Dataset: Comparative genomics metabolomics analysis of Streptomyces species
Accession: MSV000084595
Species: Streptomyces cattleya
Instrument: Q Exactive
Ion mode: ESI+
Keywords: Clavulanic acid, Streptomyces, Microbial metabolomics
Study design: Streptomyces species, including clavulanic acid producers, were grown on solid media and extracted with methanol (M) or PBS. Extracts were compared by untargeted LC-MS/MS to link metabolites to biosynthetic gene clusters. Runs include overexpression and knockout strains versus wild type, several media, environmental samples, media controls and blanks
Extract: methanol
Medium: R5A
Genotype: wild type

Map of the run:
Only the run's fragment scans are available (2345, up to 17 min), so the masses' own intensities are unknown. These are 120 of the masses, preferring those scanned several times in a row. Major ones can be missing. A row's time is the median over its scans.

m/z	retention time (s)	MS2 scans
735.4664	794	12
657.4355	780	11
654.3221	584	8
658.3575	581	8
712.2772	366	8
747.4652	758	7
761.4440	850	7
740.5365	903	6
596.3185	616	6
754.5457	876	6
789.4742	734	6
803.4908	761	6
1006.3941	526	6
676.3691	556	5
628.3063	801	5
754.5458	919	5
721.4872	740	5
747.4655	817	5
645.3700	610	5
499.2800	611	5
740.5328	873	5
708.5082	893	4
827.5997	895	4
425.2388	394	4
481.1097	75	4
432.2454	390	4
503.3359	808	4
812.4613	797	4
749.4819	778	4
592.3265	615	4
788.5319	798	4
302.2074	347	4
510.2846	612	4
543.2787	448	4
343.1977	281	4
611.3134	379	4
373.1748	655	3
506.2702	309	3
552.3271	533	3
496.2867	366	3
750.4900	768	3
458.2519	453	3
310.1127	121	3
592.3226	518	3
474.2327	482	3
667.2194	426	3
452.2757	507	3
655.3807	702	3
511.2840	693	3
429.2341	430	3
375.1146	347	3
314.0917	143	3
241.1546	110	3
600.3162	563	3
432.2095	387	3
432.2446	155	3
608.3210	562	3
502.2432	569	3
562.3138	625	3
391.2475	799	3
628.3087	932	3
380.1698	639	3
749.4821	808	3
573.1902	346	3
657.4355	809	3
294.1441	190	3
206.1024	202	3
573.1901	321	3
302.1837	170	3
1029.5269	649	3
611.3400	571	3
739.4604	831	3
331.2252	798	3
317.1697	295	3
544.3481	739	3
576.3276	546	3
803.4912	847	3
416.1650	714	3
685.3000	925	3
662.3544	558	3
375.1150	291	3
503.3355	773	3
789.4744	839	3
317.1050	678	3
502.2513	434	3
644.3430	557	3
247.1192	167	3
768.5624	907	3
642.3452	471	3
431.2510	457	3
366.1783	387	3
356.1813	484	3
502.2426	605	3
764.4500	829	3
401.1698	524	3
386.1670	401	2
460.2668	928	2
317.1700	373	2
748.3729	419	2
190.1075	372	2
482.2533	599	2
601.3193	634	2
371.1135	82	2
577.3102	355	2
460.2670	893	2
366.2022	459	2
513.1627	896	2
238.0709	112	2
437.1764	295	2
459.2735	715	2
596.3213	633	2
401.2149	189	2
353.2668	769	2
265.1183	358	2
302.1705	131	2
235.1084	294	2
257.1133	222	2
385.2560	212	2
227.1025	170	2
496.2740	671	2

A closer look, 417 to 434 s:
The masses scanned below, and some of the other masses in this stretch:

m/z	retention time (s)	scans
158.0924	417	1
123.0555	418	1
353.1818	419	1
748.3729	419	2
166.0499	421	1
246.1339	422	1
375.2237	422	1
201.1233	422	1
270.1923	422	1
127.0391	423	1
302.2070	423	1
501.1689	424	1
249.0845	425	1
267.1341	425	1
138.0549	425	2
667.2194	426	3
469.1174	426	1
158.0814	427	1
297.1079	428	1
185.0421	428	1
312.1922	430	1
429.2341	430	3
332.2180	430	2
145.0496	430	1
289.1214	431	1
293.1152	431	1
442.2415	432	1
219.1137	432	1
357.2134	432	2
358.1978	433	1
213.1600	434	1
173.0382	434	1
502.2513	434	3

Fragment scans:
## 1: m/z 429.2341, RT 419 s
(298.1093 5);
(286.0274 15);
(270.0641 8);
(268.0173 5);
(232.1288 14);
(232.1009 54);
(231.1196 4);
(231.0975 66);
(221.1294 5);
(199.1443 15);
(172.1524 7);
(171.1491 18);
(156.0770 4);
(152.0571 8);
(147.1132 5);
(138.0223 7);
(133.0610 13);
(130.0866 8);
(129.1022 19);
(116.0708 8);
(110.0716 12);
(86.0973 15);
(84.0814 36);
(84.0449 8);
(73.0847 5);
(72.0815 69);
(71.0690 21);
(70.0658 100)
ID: Ion formula probably C19H33N4O7+. (p = 0.60).
Assigned peaks: 70.0658 C4H8N+ | 72.0815 C4H10N+ | 84.0449 C4H6NO+ | 84.0814 C5H10N+ | 86.0973 C5H12N+ | 110.0716 C5H8N3+ | 116.0708 C5H10NO2+ | 129.1022 C6H13N2O+ | 130.0866 C6H12NO2+ | 133.0610 C4H9N2O3+ | 147.1132 C6H15N2O2+ | 156.0770 C6H10N3O2+ | 171.1491 C9H19N2O+ | 199.1443 C10H19N2O2+ | 221.1294 C12H17N2O2+ | 231.0975 C9H15N2O5+ (C10H18N2O2 lost) | 232.1009 C16H12N2+• | 232.1288 C9H18N3O4+ (C10H15NO3 lost)

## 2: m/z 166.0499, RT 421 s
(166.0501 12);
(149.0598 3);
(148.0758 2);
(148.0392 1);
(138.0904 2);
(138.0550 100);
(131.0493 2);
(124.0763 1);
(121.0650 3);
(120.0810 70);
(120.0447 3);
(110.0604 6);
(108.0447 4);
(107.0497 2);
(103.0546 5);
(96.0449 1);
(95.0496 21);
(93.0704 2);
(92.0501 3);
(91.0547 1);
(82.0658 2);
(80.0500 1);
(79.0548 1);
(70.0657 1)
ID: The ion is C8H8NO3+. (p = 0.99).
Structure candidates for C8H7NO3 [M+H]+, most likely first: 2-(1-methyl-6-oxo-3-pyridinyl)-2-oxoacetaldehyde, Cn1cc(C(=O)C=O)ccc1=O (11%) | 5-Pyridoxolactone, Cc1ncc2c(c1O)COC2=O (4%) | other (85%)
Assigned peaks: 95.0496 C6H7O+ (C2HNO2 lost) | 108.0447 C6H6NO+ (C2H2O2 lost) | 110.0604 C6H8NO+ (C2O2 lost) | 138.0550 C7H8NO2+ (CO lost) | 166.0501 C8H8NO3+ precursor

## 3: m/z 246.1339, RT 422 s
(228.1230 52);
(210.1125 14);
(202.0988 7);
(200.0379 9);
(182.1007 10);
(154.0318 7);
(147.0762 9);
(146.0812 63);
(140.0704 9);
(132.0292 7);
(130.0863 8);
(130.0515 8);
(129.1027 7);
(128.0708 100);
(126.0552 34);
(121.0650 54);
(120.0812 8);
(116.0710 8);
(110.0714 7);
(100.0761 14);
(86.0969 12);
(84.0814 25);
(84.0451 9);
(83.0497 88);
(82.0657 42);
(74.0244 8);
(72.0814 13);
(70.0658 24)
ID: Likely formula C11H19NO5 ([M+H]+, ion C11H20NO5+). (p = 0.82).
Assigned peaks: 70.0658 C4H8N+ (C7H12O5 lost) | 72.0814 C4H10N+ (C7H10O5 lost) | 74.0244 C2H4NO2+ (C9H16O3 lost) | 82.0657 C5H8N+ (C6H12O5 lost) | 83.0497 C5H7O+ (C6H13NO4 lost) | 84.0451 C4H6NO+ (C7H14O4 lost) | 84.0814 C5H10N+ (C6H10O5 lost) | 86.0969 C5H12N+ (C6H8O5 lost) | 100.0761 C5H10NO+ (C6H10O4 lost) | 116.0710 C5H10NO2+ (C6H10O3 lost) | 120.0812 C8H10N+ | 121.0650 C8H9O+ | 126.0552 C6H8NO2+ (C5H12O3 lost) | 128.0708 C6H10NO2+ (C5H10O3 lost) | 130.0863 C6H12NO2+ (C5H8O3 lost) | 132.0292 C4H6NO4+ (C7H14O lost) | 140.0704 C7H10NO2+ (C4H10O3 lost) | 146.0812 C6H12NO3+ (C5H8O2 lost) | 210.1125 C11H16NO3+ (2 H2O lost) | 228.1230 C11H18NO4+ (H2O lost)

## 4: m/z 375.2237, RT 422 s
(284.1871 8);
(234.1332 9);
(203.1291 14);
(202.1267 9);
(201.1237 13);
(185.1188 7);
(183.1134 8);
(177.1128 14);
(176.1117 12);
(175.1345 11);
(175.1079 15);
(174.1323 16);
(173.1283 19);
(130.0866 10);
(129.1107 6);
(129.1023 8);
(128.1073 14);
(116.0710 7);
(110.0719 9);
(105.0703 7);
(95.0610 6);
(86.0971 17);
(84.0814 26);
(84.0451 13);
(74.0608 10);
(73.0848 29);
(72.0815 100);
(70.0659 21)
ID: Ion formula probably C16H31N4O6+. The call may need more than this one scan. (p = 0.62).
Assigned peaks: 70.0659 C4H8N+ | 72.0815 C4H10N+ | 74.0608 C3H8NO+ | 84.0451 C4H6NO+ | 84.0814 C5H10N+ | 86.0971 C5H12N+ | 95.0610 C5H7N2+ | 105.0703 C8H9+ | 110.0719 C5H8N3+ | 116.0710 C5H10NO2+ | 128.1073 C7H14NO+ | 129.1023 C6H13N2O+ | 130.0866 C6H12NO2+ | 173.1283 C8H17N2O2+ | 175.1079 C7H15N2O3+ | 183.1134 C9H15N2O2+ (C7H16N2O4 lost) | 201.1237 C9H17N2O3+ (C7H14N2O3 lost) | 234.1332 C10H20NO5+ (C6H11N3O lost) | 284.1871 C15H26NO4+ (CH5N3O2 lost)

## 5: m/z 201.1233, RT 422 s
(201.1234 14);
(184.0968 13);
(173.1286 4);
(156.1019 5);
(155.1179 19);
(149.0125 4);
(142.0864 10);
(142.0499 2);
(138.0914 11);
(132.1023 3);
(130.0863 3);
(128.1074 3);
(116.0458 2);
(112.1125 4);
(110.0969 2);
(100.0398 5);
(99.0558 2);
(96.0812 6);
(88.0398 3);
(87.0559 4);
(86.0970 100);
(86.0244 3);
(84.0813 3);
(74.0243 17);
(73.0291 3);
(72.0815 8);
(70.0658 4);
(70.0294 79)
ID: Likely formula C9H16N2O3 ([M+H]+, ion C9H17N2O3+). (p = 0.92).
Assigned peaks: 70.0294 C3H4NO+ (C6H13NO2 lost) | 70.0658 C4H8N+ (C5H9NO3 lost) | 72.0815 C4H10N+ (C5H7NO3 lost) | 74.0243 C2H4NO2+ (C7H13NO lost) | 86.0970 C5H12N+ (C4H5NO3 lost) | 96.0812 C6H10N+ (C3H7NO3 lost) | 100.0398 C4H6NO2+ (C5H11NO lost) | 138.0914 C8H12NO+ (CH5NO2 lost) | 142.0864 C7H12NO2+ (C2H5NO lost) | 155.1179 C8H15N2O+ (CH2O2 lost) | 156.1019 C8H14NO2+ (CH3NO lost) | 184.0968 C9H14NO3+ (NH3 lost) | 201.1234 C9H17N2O3+ precursor

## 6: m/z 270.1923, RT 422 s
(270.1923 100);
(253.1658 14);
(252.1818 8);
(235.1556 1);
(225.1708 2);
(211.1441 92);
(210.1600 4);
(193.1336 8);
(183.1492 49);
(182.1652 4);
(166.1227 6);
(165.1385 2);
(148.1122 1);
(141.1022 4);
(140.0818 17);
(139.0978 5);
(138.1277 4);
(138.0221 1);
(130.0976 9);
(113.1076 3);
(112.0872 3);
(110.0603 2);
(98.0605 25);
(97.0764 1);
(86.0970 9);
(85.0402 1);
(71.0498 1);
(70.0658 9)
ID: The ion is C12H24N5O2+. (p = 1.00). Class: Carboxylic acids and derivatives.
Assigned peaks: 70.0658 C4H8N+ | 86.0970 C5H12N+ (C7H12N4O2 lost) | 98.0605 C5H8NO+ (C7H16N4O lost) | 130.0976 C5H12N3O+ (C7H12N2O lost) | 138.1277 C9H16N+ (C3H8N4O2 lost) | 139.0978 C6H11N4+ (C6H13NO2 lost) | 140.0818 C6H10N3O+ (C6H14N2O lost) | 141.1022 C7H13N2O+ (C5H11N3O lost) | 166.1227 C10H16NO+ (C2H8N4O lost) | 183.1492 C10H19N2O+ (C2H5N3O lost) | 193.1336 C11H17N2O+ (CH7N3O lost) | 211.1441 C11H19N2O2+ (CH5N3 lost) | 252.1818 C12H22N5O+ (H2O lost) | 253.1658 C12H21N4O2+ (NH3 lost) | 270.1923 C12H24N5O2+ precursor

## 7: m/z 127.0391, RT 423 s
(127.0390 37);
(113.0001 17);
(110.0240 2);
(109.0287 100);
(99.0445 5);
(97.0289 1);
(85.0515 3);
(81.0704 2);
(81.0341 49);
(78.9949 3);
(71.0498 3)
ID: The ion is C6H7O3+. (p = 1.00).
Assigned peaks: 81.0341 C5H5O+ (CH2O2 lost) | 99.0445 C5H7O2+ (CO lost) | 109.0287 C6H5O2+ (H2O lost) | 127.0390 C6H7O3+ precursor

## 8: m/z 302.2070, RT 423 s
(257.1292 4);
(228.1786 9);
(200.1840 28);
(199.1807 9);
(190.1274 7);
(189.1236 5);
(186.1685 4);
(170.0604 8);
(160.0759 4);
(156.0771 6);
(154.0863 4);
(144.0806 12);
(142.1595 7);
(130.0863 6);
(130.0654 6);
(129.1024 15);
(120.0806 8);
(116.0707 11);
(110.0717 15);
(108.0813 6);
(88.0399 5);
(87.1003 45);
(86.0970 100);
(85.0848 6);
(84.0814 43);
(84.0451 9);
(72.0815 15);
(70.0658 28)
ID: Likely formula C14H27N3O4 ([M+H]+, ion C14H28N3O4+). (p = 0.95).
Assigned peaks: 70.0658 C4H8N+ | 72.0815 C4H10N+ | 84.0451 C4H6NO+ | 84.0814 C5H10N+ | 86.0970 C5H12N+ | 88.0399 C3H6NO2+ | 108.0813 C7H10N+ (C7H18N2O4 lost) | 110.0717 C5H8N3+ (C9H20O4 lost) | 116.0707 C5H10NO2+ (C9H18N2O2 lost) | 120.0806 C8H10N+ | 129.1024 C6H13N2O+ (C8H15NO3 lost) | 130.0654 C9H8N+ | 130.0863 C6H12NO2+ (C8H16N2O2 lost) | 142.1595 C9H20N+ (C5H8N2O4 lost) | 144.0806 C10H10N+ | 154.0863 C8H12NO2+ (C6H16N2O2 lost) | 156.0771 C6H10N3O2+ (C8H18O2 lost) | 160.0759 C10H10NO+ | 189.1236 C8H17N2O3+ (C6H11NO lost) | 199.1807 C11H23N2O+ (C3H5NO3 lost)

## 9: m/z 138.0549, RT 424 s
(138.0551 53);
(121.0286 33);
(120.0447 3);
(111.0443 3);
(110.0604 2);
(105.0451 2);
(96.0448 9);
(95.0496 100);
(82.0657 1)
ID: The ion is C7H8NO2+. (p = 1.00).
Assigned peaks: 95.0496 C6H7O+ (HNCO lost) | 96.0448 C5H6NO+ (C2H2O lost) | 121.0286 C7H5O2+ (NH3 lost) | 138.0551 C7H8NO2+ precursor

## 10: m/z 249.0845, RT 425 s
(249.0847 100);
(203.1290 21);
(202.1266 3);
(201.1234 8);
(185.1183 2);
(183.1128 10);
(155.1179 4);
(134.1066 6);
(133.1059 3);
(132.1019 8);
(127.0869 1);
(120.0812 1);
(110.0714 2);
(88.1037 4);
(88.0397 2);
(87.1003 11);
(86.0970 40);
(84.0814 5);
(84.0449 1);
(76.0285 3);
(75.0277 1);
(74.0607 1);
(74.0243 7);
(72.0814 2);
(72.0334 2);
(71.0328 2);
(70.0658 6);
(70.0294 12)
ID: Ion formula probably C10H14N2NaO4+. (p = 0.69). Class: Carboxylic acids and derivatives.
Assigned peaks: 70.0294 C3H4NO+ (C7H10NNaO3 lost) | 70.0658 C4H8N+ (C6H6NNaO4 lost) | 72.0814 C4H10N+ (C6H4NNaO4 lost) | 74.0243 C2H4NO2+ (C8H10NNaO2 lost) | 84.0814 C5H10N+ (C5H4NNaO4 lost) | 86.0970 C5H12N+ (C5H2NNaO4 lost) | 88.0397 C3H6NO2+ (C7H8NNaO2 lost) | 249.0847 C10H14N2NaO4+ precursor

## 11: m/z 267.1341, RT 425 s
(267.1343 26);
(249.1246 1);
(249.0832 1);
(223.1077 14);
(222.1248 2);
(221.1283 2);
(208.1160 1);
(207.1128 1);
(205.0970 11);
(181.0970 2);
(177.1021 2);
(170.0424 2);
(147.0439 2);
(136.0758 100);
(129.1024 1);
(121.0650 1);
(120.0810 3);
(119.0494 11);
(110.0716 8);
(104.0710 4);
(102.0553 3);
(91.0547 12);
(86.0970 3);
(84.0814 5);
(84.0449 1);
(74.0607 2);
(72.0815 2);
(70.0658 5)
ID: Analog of H-Tyr-Leu-OH (CC(C)CC(NC(=O)C(N)Cc1ccc(O)cc1)C(=O)O); mass difference -28.0313, -C2H4. 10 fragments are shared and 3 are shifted. Ion C13H19N2O4+, neutral C13H18N2O4. The link is tentative.
Assigned peaks: 70.0658 C4H8N+ (C9H11NO4 lost) | 72.0815 C4H10N+ (C9H9NO4 lost) | 84.0449 C4H6NO+ (C9H13NO3 lost) | 84.0814 C5H10N+ (C8H9NO4 lost) | 86.0970 C5H12N+ (C8H7NO4 lost) | 91.0547 C7H7+ (C6H12N2O4 lost) | 102.0553 C4H8NO2+ (C9H11NO2 lost) | 104.0710 C4H10NO2+ (C9H9NO2 lost) | 119.0494 C8H7O+ (C5H12N2O3 lost) | 120.0810 C8H10N+ (C5H9NO4 lost) | 121.0650 C8H9O+ (C5H10N2O3 lost) | 129.1024 C6H13N2O+ (C7H6O3 lost) | 136.0758 C8H10NO+ (C5H9NO3 lost) | 177.1021 C10H13N2O+ (C3H6O3 lost) | 221.1283 C12H17N2O2+ (CH2O2 lost) | 267.1343 C13H19N2O4+ precursor

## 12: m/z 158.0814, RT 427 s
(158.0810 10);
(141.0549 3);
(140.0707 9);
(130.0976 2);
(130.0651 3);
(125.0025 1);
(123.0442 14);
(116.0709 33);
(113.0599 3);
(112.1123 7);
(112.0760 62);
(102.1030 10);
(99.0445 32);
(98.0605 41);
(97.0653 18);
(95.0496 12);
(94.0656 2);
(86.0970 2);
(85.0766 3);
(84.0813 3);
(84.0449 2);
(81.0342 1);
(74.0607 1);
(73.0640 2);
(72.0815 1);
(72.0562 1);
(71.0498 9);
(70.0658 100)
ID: The ion is C7H12NO3+. Possibly formed in the source. (p = 1.00).
Assigned peaks: 70.0658 C4H8N+ (C3H4O3 lost) | 71.0498 C4H7O+ (C3H5NO2 lost) | 95.0496 C6H7O+ (CH5NO2 lost) | 97.0653 C6H9O+ (CH3NO2 lost) | 98.0605 C5H8NO+ (C2H4O2 lost) | 99.0445 C5H7O2+ (C2H5NO lost) | 112.0760 C6H10NO+ (CH2O2 lost) | 116.0709 C5H10NO2+ (C2H2O lost) | 123.0442 C7H7O2+ (H2O + NH3 lost) | 140.0707 C7H10NO2+ (H2O lost) | 158.0810 C7H12NO3+ precursor

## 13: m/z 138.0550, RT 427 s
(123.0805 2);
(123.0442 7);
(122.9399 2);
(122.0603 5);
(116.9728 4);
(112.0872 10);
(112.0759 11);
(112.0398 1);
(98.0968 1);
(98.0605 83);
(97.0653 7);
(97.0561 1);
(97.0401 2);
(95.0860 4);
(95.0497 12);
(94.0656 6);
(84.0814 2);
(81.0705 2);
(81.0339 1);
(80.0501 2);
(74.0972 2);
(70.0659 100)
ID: The ion is C7H8NO2+. (p = 0.99).
Assigned peaks: 94.0656 C6H8N+ (CO2 lost) | 95.0497 C6H7O+ (HNCO lost)

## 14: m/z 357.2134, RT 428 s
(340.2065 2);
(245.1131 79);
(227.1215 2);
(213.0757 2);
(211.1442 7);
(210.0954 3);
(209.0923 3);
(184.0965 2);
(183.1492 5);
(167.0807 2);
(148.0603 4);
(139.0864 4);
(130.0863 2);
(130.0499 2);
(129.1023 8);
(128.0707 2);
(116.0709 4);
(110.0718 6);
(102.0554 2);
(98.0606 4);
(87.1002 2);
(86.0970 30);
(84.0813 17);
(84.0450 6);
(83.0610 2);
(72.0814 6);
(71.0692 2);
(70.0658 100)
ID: Likely formula C16H28N4O5 ([M+H]+, ion C16H29N4O5+). (p = 0.96).
Assigned peaks: 70.0658 C4H8N+ | 72.0814 C4H10N+ | 84.0450 C4H6NO+ | 84.0813 C5H10N+ | 86.0970 C5H12N+ | 110.0718 C5H8N3+ | 116.0709 C5H10NO2+ | 129.1023 C6H13N2O+ | 148.0603 C5H10NO4+ | 183.1492 C10H19N2O+ (C6H10N2O4 lost) | 211.1442 C11H19N2O2+ (C5H10N2O3 lost) | 245.1131 C10H17N2O5+ (C6H12N2 lost)

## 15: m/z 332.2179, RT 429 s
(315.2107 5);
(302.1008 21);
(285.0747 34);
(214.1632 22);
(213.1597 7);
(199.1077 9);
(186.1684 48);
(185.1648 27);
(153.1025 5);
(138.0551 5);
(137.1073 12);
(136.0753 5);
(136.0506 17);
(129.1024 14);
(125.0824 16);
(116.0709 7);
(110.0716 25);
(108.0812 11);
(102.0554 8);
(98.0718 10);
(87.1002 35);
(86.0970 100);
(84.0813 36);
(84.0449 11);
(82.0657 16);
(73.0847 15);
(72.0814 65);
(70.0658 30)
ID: Likely formula C15H29N3O5 ([M+H]+, ion C15H30N3O5+). (p = 0.80).
Structure candidates for C15H29N3O5 [M+H]+, most likely first: Leu-Val-Thr, CC(C)CC(N)C(=O)NC(C(=O)NC(C(=O)O)C(C)O)C(C)C (14%) | Leu-Thr-Val, CC(C)CC(N)C(=O)NC(C(=O)NC(C(=O)O)C(C)C)C(C)O (11%) | Ile-Val-Thr, CCC(C)C(N)C(=O)NC(C(=O)NC(C(=O)O)C(C)O)C(C)C (5%) | Val-Ile-Thr, CCC(C)C(NC(=O)C(N)C(C)C)C(=O)NC(C(=O)O)C(C)O (5%) | CC(C)CC(N)C(=O)NC(C(=O)NC(CCO)C(=O)O)C(C)C (in silico) (3%) | other (62%)
Assigned peaks: 70.0658 C4H8N+ | 72.0814 C4H10N+ | 82.0657 C5H8N+ | 84.0449 C4H6NO+ | 84.0813 C5H10N+ | 86.0970 C5H12N+ | 98.0718 C4H8N3+ | 102.0554 C4H8NO2+ | 108.0812 C7H10N+ | 110.0716 C5H8N3+ | 116.0709 C5H10NO2+ | 129.1024 C6H13N2O+ | 136.0506 C6H6N3O+ | 136.0753 C8H10NO+ | 137.1073 C8H13N2+ (C7H17NO5 lost) | 153.1025 C8H13N2O+ (C7H17NO4 lost) | 185.1648 C10H21N2O+ (C5H9NO4 lost) | 199.1077 C9H15N2O3+ (C6H15NO2 lost) | 213.1597 C11H21N2O2+ (C4H9NO3 lost)

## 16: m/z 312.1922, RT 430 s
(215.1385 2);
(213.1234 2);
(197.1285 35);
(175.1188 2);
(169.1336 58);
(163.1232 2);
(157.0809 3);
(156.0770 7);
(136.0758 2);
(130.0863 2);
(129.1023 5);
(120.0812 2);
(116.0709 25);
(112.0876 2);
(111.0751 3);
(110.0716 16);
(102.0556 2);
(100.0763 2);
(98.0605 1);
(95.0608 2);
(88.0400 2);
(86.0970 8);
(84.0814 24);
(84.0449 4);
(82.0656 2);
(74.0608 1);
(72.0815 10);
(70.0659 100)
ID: Likely formula C15H25N3O4 ([M+H]+, ion C15H26N3O4+). (p = 0.98).
Assigned peaks: 70.0659 C4H8N+ | 72.0815 C4H10N+ | 84.0449 C4H6NO+ | 84.0814 C5H10N+ | 86.0970 C5H12N+ | 110.0716 C5H8N3+ | 116.0709 C5H10NO2+ (C10H16N2O2 lost) | 129.1023 C6H13N2O+ (C9H13NO3 lost) | 156.0770 C6H10N3O2+ (C9H16O2 lost) | 169.1336 C9H17N2O+ (C6H9NO3 lost) | 197.1285 C10H17N2O2+ (C5H9NO2 lost)

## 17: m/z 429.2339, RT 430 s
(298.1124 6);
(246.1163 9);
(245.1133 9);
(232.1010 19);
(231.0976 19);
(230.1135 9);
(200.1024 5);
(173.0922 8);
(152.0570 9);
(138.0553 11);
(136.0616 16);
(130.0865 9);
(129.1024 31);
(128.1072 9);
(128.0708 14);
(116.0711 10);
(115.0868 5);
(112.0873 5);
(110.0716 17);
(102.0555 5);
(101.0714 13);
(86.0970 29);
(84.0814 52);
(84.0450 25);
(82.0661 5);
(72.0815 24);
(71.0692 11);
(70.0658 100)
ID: Fragments with one fitting formula: 173.0922 C7H13N2O3+, 138.0553 C7H8NO2+, 136.0616 C5H6N5+, 130.0865 C6H12NO2+, 129.1024 C6H13N2O+, 128.1072 C7H14NO+, 128.0708 C6H10NO2+, 116.0711 C5H10NO2+, 115.0868 C5H11N2O+, 112.0873 C5H10N3+, 110.0716 C5H8N3+, 102.0555 C4H8NO2+, 101.0714 C4H9N2O+, 86.0970 C5H12N+, 84.0814 C5H10N+, 84.0450 C4H6NO+. No confident formula. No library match.

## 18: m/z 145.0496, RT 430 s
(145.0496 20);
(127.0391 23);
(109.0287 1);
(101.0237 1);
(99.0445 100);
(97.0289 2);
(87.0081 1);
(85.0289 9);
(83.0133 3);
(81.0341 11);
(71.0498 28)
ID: The ion is C6H9O4+. (p = 1.00).
Assigned peaks: 71.0498 C4H7O+ (C2H2O3 lost) | 81.0341 C5H5O+ (CH2O2 + H2O lost) | 85.0289 C4H5O2+ (C2H4O2 lost) | 99.0445 C5H7O2+ (CH2O2 lost) | 127.0391 C6H7O3+ (H2O lost) | 145.0496 C6H9O4+ precursor

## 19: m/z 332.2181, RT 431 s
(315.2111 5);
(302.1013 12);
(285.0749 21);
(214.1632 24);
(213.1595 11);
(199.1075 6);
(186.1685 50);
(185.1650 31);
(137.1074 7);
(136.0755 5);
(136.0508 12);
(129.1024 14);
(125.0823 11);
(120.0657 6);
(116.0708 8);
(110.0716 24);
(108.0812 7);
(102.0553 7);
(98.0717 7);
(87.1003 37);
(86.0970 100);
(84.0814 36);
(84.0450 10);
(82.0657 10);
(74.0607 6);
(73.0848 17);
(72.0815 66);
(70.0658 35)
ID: Likely formula C15H29N3O5 ([M+H]+, ion C15H30N3O5+). (p = 0.94).
Assigned peaks: 70.0658 C4H8N+ | 72.0815 C4H10N+ | 74.0607 C3H8NO+ | 82.0657 C5H8N+ | 84.0450 C4H6NO+ | 84.0814 C5H10N+ | 86.0970 C5H12N+ | 98.0717 C4H8N3+ | 102.0553 C4H8NO2+ | 108.0812 C7H10N+ | 110.0716 C5H8N3+ | 116.0708 C5H10NO2+ | 120.0657 C4H10NO3+ | 129.1024 C6H13N2O+ | 136.0508 C6H6N3O+ | 136.0755 C8H10NO+ | 137.1074 C8H13N2+ (C7H17NO5 lost) | 185.1650 C10H21N2O+ (C5H9NO4 lost) | 199.1075 C9H15N2O3+ (C6H15NO2 lost) | 213.1595 C11H21N2O2+ (C4H9NO3 lost)

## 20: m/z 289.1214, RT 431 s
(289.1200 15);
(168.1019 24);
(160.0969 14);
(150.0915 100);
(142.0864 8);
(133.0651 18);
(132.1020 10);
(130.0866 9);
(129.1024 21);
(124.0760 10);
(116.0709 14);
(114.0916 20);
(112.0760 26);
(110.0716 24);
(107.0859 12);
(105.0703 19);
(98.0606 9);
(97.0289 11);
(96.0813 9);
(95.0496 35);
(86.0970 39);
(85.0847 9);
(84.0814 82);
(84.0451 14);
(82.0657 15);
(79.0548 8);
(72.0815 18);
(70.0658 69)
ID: Fragments with one fitting formula: 160.0969 C7H14NO3+, 150.0915 C9H12NO+, 142.0864 C7H12NO2+, 132.1020 C6H14NO2+, 130.0866 C6H12NO2+, 129.1024 C6H13N2O+, 124.0760 C7H10NO+, 116.0709 C5H10NO2+, 114.0916 C6H12NO+, 112.0760 C6H10NO+, 110.0716 C5H8N3+, 107.0859 C8H11+, 105.0703 C8H9+, 98.0606 C5H8NO+, 97.0289 C5H5O2+, 96.0813 C6H10N+, 95.0496 C6H7O+, 86.0970 C5H12N+, 84.0814 C5H10N+, 82.0657 C5H8N+, 79.0548 C6H7+. No confident formula. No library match.

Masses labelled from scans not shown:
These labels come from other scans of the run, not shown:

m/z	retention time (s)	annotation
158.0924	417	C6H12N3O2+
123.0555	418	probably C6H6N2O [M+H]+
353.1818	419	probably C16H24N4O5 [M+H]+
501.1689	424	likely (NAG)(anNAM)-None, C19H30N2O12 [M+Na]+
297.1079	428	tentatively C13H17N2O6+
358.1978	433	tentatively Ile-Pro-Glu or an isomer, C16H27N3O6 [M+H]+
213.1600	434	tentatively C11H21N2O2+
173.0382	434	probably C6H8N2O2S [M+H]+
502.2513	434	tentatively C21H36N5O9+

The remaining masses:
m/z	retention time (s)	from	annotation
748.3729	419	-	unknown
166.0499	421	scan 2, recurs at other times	C8H8NO3+ (perhaps background, or a peak's tail)
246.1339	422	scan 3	probably C11H19NO5 [M+H]+
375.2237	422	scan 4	tentatively C16H31N4O6+
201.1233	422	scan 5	probably C9H16N2O3 [M+H]+
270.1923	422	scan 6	C12H24N5O2+
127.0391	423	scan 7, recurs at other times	C6H7O3+ (perhaps background, or a peak's tail)
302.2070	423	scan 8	probably C14H27N3O4 [M+H]+
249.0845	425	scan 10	tentatively C10H14N2NaO4+
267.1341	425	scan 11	C13H19N2O4+
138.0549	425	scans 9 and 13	C7H8NO2+
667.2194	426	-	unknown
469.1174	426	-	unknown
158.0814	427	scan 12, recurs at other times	C7H12NO3+ (perhaps background, or a peak's tail)
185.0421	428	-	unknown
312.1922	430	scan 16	probably C15H25N3O4 [M+H]+
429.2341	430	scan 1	tentatively C19H33N4O7+
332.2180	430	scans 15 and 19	probably C15H29N3O5 [M+H]+
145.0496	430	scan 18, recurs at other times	C6H9O4+ (perhaps background, or a peak's tail)
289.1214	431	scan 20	unknown
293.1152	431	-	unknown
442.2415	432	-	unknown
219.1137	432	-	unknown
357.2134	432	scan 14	probably C16H28N4O5 [M+H]+